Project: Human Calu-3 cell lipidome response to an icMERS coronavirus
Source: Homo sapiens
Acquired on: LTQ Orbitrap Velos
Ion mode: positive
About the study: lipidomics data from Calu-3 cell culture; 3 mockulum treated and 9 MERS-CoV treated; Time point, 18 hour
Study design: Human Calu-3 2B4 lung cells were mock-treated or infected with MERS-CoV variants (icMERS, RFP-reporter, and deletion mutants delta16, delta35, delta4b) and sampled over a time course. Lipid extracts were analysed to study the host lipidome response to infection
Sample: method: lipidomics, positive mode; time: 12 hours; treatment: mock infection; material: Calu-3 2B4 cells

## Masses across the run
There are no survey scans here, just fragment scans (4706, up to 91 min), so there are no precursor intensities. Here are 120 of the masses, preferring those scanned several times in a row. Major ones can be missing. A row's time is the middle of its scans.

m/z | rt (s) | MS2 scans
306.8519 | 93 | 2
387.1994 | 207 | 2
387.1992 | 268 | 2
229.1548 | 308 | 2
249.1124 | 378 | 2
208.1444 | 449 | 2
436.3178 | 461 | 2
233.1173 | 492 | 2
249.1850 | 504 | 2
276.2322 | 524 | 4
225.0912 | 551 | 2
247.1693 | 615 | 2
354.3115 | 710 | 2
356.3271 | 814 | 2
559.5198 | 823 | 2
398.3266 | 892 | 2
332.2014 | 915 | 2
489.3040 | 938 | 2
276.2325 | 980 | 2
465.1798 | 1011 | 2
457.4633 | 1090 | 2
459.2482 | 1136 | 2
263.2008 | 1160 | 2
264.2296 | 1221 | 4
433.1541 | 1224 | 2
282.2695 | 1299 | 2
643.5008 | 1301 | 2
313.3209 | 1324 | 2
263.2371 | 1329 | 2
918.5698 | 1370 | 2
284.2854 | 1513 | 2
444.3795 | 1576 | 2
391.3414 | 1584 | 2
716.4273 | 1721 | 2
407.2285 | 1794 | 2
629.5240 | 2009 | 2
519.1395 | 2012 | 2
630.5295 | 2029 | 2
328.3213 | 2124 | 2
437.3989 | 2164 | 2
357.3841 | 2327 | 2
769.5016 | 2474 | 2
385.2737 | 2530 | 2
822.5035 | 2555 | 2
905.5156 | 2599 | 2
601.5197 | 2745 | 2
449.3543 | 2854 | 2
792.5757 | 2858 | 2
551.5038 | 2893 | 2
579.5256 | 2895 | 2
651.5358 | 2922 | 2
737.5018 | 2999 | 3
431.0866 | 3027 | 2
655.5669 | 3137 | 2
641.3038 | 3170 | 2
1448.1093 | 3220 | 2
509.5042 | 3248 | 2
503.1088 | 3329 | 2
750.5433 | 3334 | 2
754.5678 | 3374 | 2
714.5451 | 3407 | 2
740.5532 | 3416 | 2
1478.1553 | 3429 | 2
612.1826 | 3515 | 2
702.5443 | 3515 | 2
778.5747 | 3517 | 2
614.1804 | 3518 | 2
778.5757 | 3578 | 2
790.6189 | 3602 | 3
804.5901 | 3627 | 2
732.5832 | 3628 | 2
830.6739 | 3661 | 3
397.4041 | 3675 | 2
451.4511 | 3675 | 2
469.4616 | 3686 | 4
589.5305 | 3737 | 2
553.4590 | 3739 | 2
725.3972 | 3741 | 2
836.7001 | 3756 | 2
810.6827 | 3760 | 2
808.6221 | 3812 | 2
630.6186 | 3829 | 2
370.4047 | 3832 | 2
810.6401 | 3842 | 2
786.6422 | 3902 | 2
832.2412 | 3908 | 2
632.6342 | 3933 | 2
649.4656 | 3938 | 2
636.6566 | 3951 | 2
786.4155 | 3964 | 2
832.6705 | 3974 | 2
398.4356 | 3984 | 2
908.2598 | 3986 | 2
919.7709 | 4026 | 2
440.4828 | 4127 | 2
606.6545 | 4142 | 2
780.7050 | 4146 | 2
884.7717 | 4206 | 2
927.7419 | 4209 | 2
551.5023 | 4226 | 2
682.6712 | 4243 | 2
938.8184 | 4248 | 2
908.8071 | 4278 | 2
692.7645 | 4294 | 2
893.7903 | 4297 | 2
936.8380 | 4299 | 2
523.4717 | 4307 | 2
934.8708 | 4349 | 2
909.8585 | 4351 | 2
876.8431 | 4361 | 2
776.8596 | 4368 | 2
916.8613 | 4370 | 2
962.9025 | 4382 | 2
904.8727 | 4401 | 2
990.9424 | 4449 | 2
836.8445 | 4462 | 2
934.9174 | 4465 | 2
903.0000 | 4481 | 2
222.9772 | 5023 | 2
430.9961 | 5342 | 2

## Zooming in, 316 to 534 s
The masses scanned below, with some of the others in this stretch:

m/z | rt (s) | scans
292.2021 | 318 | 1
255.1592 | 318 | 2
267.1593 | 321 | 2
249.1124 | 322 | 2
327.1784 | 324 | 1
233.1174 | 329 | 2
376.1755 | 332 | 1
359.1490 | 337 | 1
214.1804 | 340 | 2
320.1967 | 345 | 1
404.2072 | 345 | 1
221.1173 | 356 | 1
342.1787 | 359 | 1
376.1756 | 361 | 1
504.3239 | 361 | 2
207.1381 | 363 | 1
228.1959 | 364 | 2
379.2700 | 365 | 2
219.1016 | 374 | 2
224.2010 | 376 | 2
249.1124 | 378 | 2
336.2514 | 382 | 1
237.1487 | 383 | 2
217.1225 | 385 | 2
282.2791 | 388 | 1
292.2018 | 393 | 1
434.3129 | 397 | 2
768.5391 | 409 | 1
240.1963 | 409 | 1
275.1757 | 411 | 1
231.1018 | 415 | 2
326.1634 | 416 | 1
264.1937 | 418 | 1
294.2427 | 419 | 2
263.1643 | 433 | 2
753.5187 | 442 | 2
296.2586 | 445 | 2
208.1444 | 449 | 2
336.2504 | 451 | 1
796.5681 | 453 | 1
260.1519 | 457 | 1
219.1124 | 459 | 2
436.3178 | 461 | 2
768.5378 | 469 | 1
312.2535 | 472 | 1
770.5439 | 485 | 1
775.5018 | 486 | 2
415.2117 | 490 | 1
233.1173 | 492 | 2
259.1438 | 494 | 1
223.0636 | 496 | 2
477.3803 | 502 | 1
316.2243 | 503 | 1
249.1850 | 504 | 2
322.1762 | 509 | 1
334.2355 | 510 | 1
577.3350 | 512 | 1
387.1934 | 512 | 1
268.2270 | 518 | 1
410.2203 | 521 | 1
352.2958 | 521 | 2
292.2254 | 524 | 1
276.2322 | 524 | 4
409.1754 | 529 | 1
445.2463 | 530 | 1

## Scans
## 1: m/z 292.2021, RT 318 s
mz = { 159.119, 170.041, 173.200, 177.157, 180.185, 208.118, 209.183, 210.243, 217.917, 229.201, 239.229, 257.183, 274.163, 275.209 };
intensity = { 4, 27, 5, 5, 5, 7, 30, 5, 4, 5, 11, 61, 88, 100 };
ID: Best ion formula, uncertain: C16H26N3O2+. A better scan would help confirm this. Much of the strong signal is not assigned to this ion.

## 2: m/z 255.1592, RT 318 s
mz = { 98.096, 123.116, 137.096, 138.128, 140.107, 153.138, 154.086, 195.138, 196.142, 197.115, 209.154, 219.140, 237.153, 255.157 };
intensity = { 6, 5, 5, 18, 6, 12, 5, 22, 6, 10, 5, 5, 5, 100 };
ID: Mass differences fit CH2O2 to 209.154, C2H4O2 to 195.138, C5H8O4 to 123.116. Low-mass fragments fit 138.128 C9H16N+, 98.096 C6H12N+. Formula: undetermined. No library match.

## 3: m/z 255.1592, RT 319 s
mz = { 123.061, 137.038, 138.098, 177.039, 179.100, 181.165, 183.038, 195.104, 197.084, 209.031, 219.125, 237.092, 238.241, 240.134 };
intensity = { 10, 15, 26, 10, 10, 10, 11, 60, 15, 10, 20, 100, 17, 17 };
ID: Best ion formula, uncertain: C14H23O4+. A better scan would help confirm this. Much of the strong signal is not assigned to this ion.

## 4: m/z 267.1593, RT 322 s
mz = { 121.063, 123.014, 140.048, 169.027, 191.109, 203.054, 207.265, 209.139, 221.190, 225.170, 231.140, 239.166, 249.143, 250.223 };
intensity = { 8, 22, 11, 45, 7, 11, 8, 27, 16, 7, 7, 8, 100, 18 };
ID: Best ion formula, uncertain: C15H23O4+. Much of the strong signal is not assigned to this ion.

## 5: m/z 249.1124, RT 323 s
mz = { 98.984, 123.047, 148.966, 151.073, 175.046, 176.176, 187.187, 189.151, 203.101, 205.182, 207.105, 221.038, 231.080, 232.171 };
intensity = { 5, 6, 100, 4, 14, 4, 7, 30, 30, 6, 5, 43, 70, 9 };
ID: Ion formula C14H17O4+; adduct and structure open. A better scan would help confirm this. Much of the strong signal is not assigned to this ion.

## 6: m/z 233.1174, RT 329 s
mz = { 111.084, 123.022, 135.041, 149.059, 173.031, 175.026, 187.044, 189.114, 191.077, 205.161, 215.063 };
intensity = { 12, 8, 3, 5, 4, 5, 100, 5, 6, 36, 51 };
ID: Ion formula C14H17O3+; adduct and structure open. A better scan would help confirm this. Much of the strong signal is not assigned to this ion.

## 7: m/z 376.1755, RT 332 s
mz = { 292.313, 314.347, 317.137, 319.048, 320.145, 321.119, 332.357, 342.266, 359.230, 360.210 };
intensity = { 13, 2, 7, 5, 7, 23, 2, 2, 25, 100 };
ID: Best ion formula, uncertain: C20H26NO6+. A better scan would help confirm this. Much of the strong signal is not assigned to this ion.

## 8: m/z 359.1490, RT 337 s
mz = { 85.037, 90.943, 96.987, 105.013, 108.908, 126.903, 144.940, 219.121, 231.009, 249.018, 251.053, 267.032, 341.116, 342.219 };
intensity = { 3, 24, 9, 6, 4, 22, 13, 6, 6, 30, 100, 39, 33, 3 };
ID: Best ion formula, uncertain: C20H23O6+. Another ion of the same compound would help confirm this. Much of the strong signal is not assigned to this ion.

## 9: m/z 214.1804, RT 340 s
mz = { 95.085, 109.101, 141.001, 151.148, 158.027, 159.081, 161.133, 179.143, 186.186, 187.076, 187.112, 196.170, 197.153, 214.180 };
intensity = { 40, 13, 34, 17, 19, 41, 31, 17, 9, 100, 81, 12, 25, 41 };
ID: Ion formula C12H24NO2+; adduct and structure open.

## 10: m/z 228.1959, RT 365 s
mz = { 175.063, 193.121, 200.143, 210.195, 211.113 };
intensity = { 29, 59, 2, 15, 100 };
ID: Best ion formula, uncertain: C13H26NO2+. A better scan would help confirm this. Much of the strong signal is not assigned to this ion.

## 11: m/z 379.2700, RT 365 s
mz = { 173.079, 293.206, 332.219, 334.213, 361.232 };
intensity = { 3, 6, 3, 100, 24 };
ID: Mass differences fit C2H7N to 334.213. Ranked ion formulas (unconfirmed): C20H35N4O3+ 0.09. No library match.

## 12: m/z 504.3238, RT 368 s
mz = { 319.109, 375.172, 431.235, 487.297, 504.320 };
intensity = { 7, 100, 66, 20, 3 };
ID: Best ion formula, uncertain: C29H47NO4P+. Estimated probability 0.59.
Fragment ions: m/z 319.109 C17H20O4P+ | m/z 375.172 C21H28O4P+ | m/z 431.235 C25H36O4P+ (C4H11N lost) | m/z 487.297 C29H44O4P+ (NH3 lost) | m/z 504.320 C29H47NO4P+ (precursor)
Possible structures for C29H43O4P [M+NH4]+ (probability): CC(C)(C)c1cc2c(c(C(C)(C)C)c1)OP(=O)(O)Oc1c(cc(C(C)(C)C)cc1C(C)(C)C)C2 0.47 | other 0.53

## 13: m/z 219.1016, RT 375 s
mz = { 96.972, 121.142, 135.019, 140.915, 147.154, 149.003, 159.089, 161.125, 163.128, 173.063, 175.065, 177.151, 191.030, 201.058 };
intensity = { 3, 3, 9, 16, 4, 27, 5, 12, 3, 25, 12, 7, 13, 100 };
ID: Ion formula C13H15O3+; adduct and structure open. A better scan would help confirm this. Much of the strong signal is not assigned to this ion.

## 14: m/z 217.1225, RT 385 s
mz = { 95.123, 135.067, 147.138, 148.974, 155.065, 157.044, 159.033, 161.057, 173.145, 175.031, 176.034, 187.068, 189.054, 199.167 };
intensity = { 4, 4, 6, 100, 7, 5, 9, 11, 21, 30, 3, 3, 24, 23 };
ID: Ion formula C14H17O2+; adduct and structure open. A better scan would help confirm this. Much of the strong signal is not assigned to this ion.

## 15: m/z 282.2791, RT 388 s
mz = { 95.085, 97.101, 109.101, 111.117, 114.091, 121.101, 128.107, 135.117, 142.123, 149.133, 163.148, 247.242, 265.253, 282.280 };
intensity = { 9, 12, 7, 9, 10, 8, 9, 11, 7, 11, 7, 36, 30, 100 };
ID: [M+H]+ of FA 18:1 amide, C18H35NO; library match, given at the level the spectrum supports.
Fragment ions: m/z 95.085 C7H11+ | m/z 97.101 C7H13+ | m/z 109.101 C8H13+ | m/z 111.117 C8H15+ | m/z 114.091 C6H12NO+ | m/z 121.101 C9H13+ | m/z 128.107 C7H14NO+ | m/z 135.117 C10H15+ | m/z 142.123 C8H16NO+ | m/z 149.133 C11H17+ | m/z 247.242 C18H31+ (H2O + NH3 lost) | m/z 265.253 C18H33O+ (NH3 lost) | m/z 282.280 C18H36NO+ (precursor)

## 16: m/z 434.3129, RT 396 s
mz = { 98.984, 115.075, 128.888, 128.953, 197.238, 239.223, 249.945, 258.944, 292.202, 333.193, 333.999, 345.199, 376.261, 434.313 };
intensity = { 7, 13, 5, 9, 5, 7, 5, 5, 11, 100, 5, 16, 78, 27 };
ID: Low-mass fragments fit 115.075 C6H11O2+. Formula: undetermined. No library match.

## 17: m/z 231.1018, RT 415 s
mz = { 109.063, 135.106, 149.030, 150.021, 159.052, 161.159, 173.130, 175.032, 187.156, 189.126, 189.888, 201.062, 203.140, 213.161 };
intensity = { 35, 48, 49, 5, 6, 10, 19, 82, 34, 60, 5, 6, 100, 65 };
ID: Ion formula C14H15O3+; adduct and structure open. A better scan would help confirm this. Much of the strong signal is not assigned to this ion.

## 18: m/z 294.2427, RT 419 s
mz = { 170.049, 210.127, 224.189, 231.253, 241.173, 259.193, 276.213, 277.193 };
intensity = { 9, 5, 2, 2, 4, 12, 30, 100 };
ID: Ion formula C18H32NO2+; adduct and structure open. A better scan would help confirm this. Much of the strong signal is not assigned to this ion.

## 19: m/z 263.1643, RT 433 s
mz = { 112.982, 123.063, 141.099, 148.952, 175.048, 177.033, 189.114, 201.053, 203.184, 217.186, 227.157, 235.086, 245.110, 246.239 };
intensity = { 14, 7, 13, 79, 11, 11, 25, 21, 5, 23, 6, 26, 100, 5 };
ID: Ion formula C16H23O3+; adduct and structure open. A better scan would help confirm this. Much of the strong signal is not assigned to this ion.

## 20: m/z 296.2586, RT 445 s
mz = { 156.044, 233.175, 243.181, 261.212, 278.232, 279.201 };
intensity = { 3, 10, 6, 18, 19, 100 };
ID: Ion formula C18H34NO2+; adduct and structure open. A better scan would help confirm this. Much of the strong signal is not assigned to this ion.

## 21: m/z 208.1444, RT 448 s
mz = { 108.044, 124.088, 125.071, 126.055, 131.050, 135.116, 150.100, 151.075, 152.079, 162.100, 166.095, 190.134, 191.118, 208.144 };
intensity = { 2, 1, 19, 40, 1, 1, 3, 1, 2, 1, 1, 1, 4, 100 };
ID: Best ion formula, uncertain: C11H18N3O+.

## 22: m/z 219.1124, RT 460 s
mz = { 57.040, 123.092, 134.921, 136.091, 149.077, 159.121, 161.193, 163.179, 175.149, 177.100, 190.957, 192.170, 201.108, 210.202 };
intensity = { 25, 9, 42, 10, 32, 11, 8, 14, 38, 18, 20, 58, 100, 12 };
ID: Best ion formula, uncertain: C12H15N2O2+. A better scan would help confirm this. Much of the strong signal is not assigned to this ion.

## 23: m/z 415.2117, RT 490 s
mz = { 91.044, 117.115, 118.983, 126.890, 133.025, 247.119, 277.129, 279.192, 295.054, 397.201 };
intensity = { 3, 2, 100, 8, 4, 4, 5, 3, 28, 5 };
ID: Best ion formula, uncertain: C24H31O6+. A better scan would help confirm this. Much of the strong signal is not assigned to this ion.

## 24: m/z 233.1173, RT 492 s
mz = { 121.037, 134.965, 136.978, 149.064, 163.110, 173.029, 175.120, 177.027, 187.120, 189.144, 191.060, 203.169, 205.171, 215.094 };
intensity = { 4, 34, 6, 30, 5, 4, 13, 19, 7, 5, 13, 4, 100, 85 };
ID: Ion formula C14H17O3+; adduct and structure open. A better scan would help confirm this. Much of the strong signal is not assigned to this ion.

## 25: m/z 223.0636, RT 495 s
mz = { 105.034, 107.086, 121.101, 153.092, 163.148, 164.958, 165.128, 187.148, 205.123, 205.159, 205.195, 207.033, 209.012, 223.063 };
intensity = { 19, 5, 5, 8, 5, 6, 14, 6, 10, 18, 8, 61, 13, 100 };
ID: Reads as siloxane background ion. A better scan would help confirm this. Estimated probability 0.93.

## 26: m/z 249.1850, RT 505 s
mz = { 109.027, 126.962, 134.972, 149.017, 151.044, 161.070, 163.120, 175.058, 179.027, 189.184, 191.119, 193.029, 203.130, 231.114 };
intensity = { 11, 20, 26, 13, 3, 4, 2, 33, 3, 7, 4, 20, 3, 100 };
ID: Ion formula C16H25O2+; adduct and structure open. A better scan would help confirm this. Much of the strong signal is not assigned to this ion.

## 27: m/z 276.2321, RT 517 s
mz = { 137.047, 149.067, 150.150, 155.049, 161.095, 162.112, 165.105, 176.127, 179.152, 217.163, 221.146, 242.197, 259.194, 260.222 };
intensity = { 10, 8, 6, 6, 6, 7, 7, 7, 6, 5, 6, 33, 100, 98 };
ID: Best ion formula, uncertain: C18H30NO+. A better scan would help confirm this. Much of the strong signal is not assigned to this ion.

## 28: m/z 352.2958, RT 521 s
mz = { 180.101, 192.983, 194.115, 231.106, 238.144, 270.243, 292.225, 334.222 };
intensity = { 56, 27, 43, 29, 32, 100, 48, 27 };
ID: Best ion formula, uncertain: C20H38N3O2+.

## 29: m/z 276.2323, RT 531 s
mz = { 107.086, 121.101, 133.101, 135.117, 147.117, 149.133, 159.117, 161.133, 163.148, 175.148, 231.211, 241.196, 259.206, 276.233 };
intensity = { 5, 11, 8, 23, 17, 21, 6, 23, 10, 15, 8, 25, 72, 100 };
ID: Ion formula C18H30NO+; adduct and structure open. Estimated probability 0.98.
Fragment ions: m/z 107.086 C8H11+ | m/z 121.101 C9H13+ | m/z 133.101 C10H13+ | m/z 135.117 C10H15+ | m/z 147.117 C11H15+ | m/z 149.133 C11H17+ | m/z 159.117 C12H15+ | m/z 161.133 C12H17+ | m/z 163.148 C12H19+ | m/z 175.148 C13H19+ | m/z 231.211 C17H27+ (CH3NO lost) | m/z 241.196 C18H25+ (H2O + NH3 lost) | m/z 259.206 C18H27O+ (NH3 lost) | m/z 276.233 C18H30NO+ (precursor)

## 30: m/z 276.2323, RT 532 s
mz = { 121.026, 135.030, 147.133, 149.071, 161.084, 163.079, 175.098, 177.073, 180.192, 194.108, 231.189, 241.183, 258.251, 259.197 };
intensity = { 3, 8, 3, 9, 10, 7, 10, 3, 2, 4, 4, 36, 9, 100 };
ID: Ion formula C18H30NO+; adduct and structure open. A better scan would help confirm this. Much of the strong signal is not assigned to this ion.

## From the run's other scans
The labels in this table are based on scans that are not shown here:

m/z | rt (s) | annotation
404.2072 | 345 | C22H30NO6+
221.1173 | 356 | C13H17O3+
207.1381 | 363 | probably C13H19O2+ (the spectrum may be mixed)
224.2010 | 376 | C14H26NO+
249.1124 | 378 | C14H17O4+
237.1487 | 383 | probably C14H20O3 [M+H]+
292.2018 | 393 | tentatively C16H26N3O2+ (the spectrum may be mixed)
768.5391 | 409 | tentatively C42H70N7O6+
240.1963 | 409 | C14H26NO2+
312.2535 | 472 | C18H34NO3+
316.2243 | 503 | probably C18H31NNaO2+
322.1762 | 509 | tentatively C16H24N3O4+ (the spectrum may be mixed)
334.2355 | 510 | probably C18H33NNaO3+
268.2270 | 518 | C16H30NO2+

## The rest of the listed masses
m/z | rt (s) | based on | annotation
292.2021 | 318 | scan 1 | tentatively C16H26N3O2+ (the spectrum may be mixed)
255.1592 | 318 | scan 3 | tentatively C14H23O4+ (the spectrum may be mixed)
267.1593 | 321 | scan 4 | tentatively C15H23O4+ (the spectrum may be mixed)
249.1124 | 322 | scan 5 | probably C14H17O4+ (the spectrum may be mixed)
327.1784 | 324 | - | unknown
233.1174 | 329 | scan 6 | probably C14H17O3+ (the spectrum may be mixed)
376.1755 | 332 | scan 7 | tentatively C20H26NO6+ (the spectrum may be mixed)
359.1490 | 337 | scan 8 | tentatively C20H23O6+ (the spectrum may be mixed)
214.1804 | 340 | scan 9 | probably C12H24NO2+
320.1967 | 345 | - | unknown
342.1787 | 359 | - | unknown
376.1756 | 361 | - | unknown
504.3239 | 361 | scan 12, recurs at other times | tentatively C29H47NO4P+ (perhaps background, or a peak's tail)
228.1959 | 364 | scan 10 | tentatively C13H26NO2+ (the spectrum may be mixed)
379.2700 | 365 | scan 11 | unknown
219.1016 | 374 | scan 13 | probably C13H15O3+ (the spectrum may be mixed)
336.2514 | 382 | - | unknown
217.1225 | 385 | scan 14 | probably C14H17O2+ (the spectrum may be mixed)
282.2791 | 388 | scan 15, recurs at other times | putatively FA 18:1 amide, C18H35NO [M+H]+, usually a lab contaminant (perhaps background, or a peak's tail)
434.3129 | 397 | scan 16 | unknown
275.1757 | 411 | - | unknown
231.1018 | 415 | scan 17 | probably C14H15O3+ (the spectrum may be mixed)
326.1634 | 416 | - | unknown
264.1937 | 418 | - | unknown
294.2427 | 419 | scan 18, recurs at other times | probably C18H32NO2+ (the spectrum may be mixed) (perhaps background, or a peak's tail)
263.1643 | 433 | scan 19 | probably C16H23O3+ (the spectrum may be mixed)
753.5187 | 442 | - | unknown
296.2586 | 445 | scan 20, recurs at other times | probably C18H34NO2+ (the spectrum may be mixed) (perhaps background, or a peak's tail)
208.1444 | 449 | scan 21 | tentatively C11H18N3O+
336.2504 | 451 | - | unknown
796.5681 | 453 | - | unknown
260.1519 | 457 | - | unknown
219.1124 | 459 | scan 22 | tentatively C12H15N2O2+ (the spectrum may be mixed)
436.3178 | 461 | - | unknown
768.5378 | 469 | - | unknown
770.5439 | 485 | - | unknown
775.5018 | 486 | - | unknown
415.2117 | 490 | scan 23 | tentatively C24H31O6+ (the spectrum may be mixed)
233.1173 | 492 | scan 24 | probably C14H17O3+ (the spectrum may be mixed)
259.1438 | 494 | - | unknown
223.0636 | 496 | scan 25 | probably a siloxane background ion
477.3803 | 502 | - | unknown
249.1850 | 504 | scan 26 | probably C16H25O2+ (the spectrum may be mixed)
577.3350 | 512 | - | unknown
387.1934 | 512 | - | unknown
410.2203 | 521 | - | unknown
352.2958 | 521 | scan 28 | tentatively C20H38N3O2+
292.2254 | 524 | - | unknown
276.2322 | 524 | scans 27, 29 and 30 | tentatively C18H30NO+ (the spectrum may be mixed)
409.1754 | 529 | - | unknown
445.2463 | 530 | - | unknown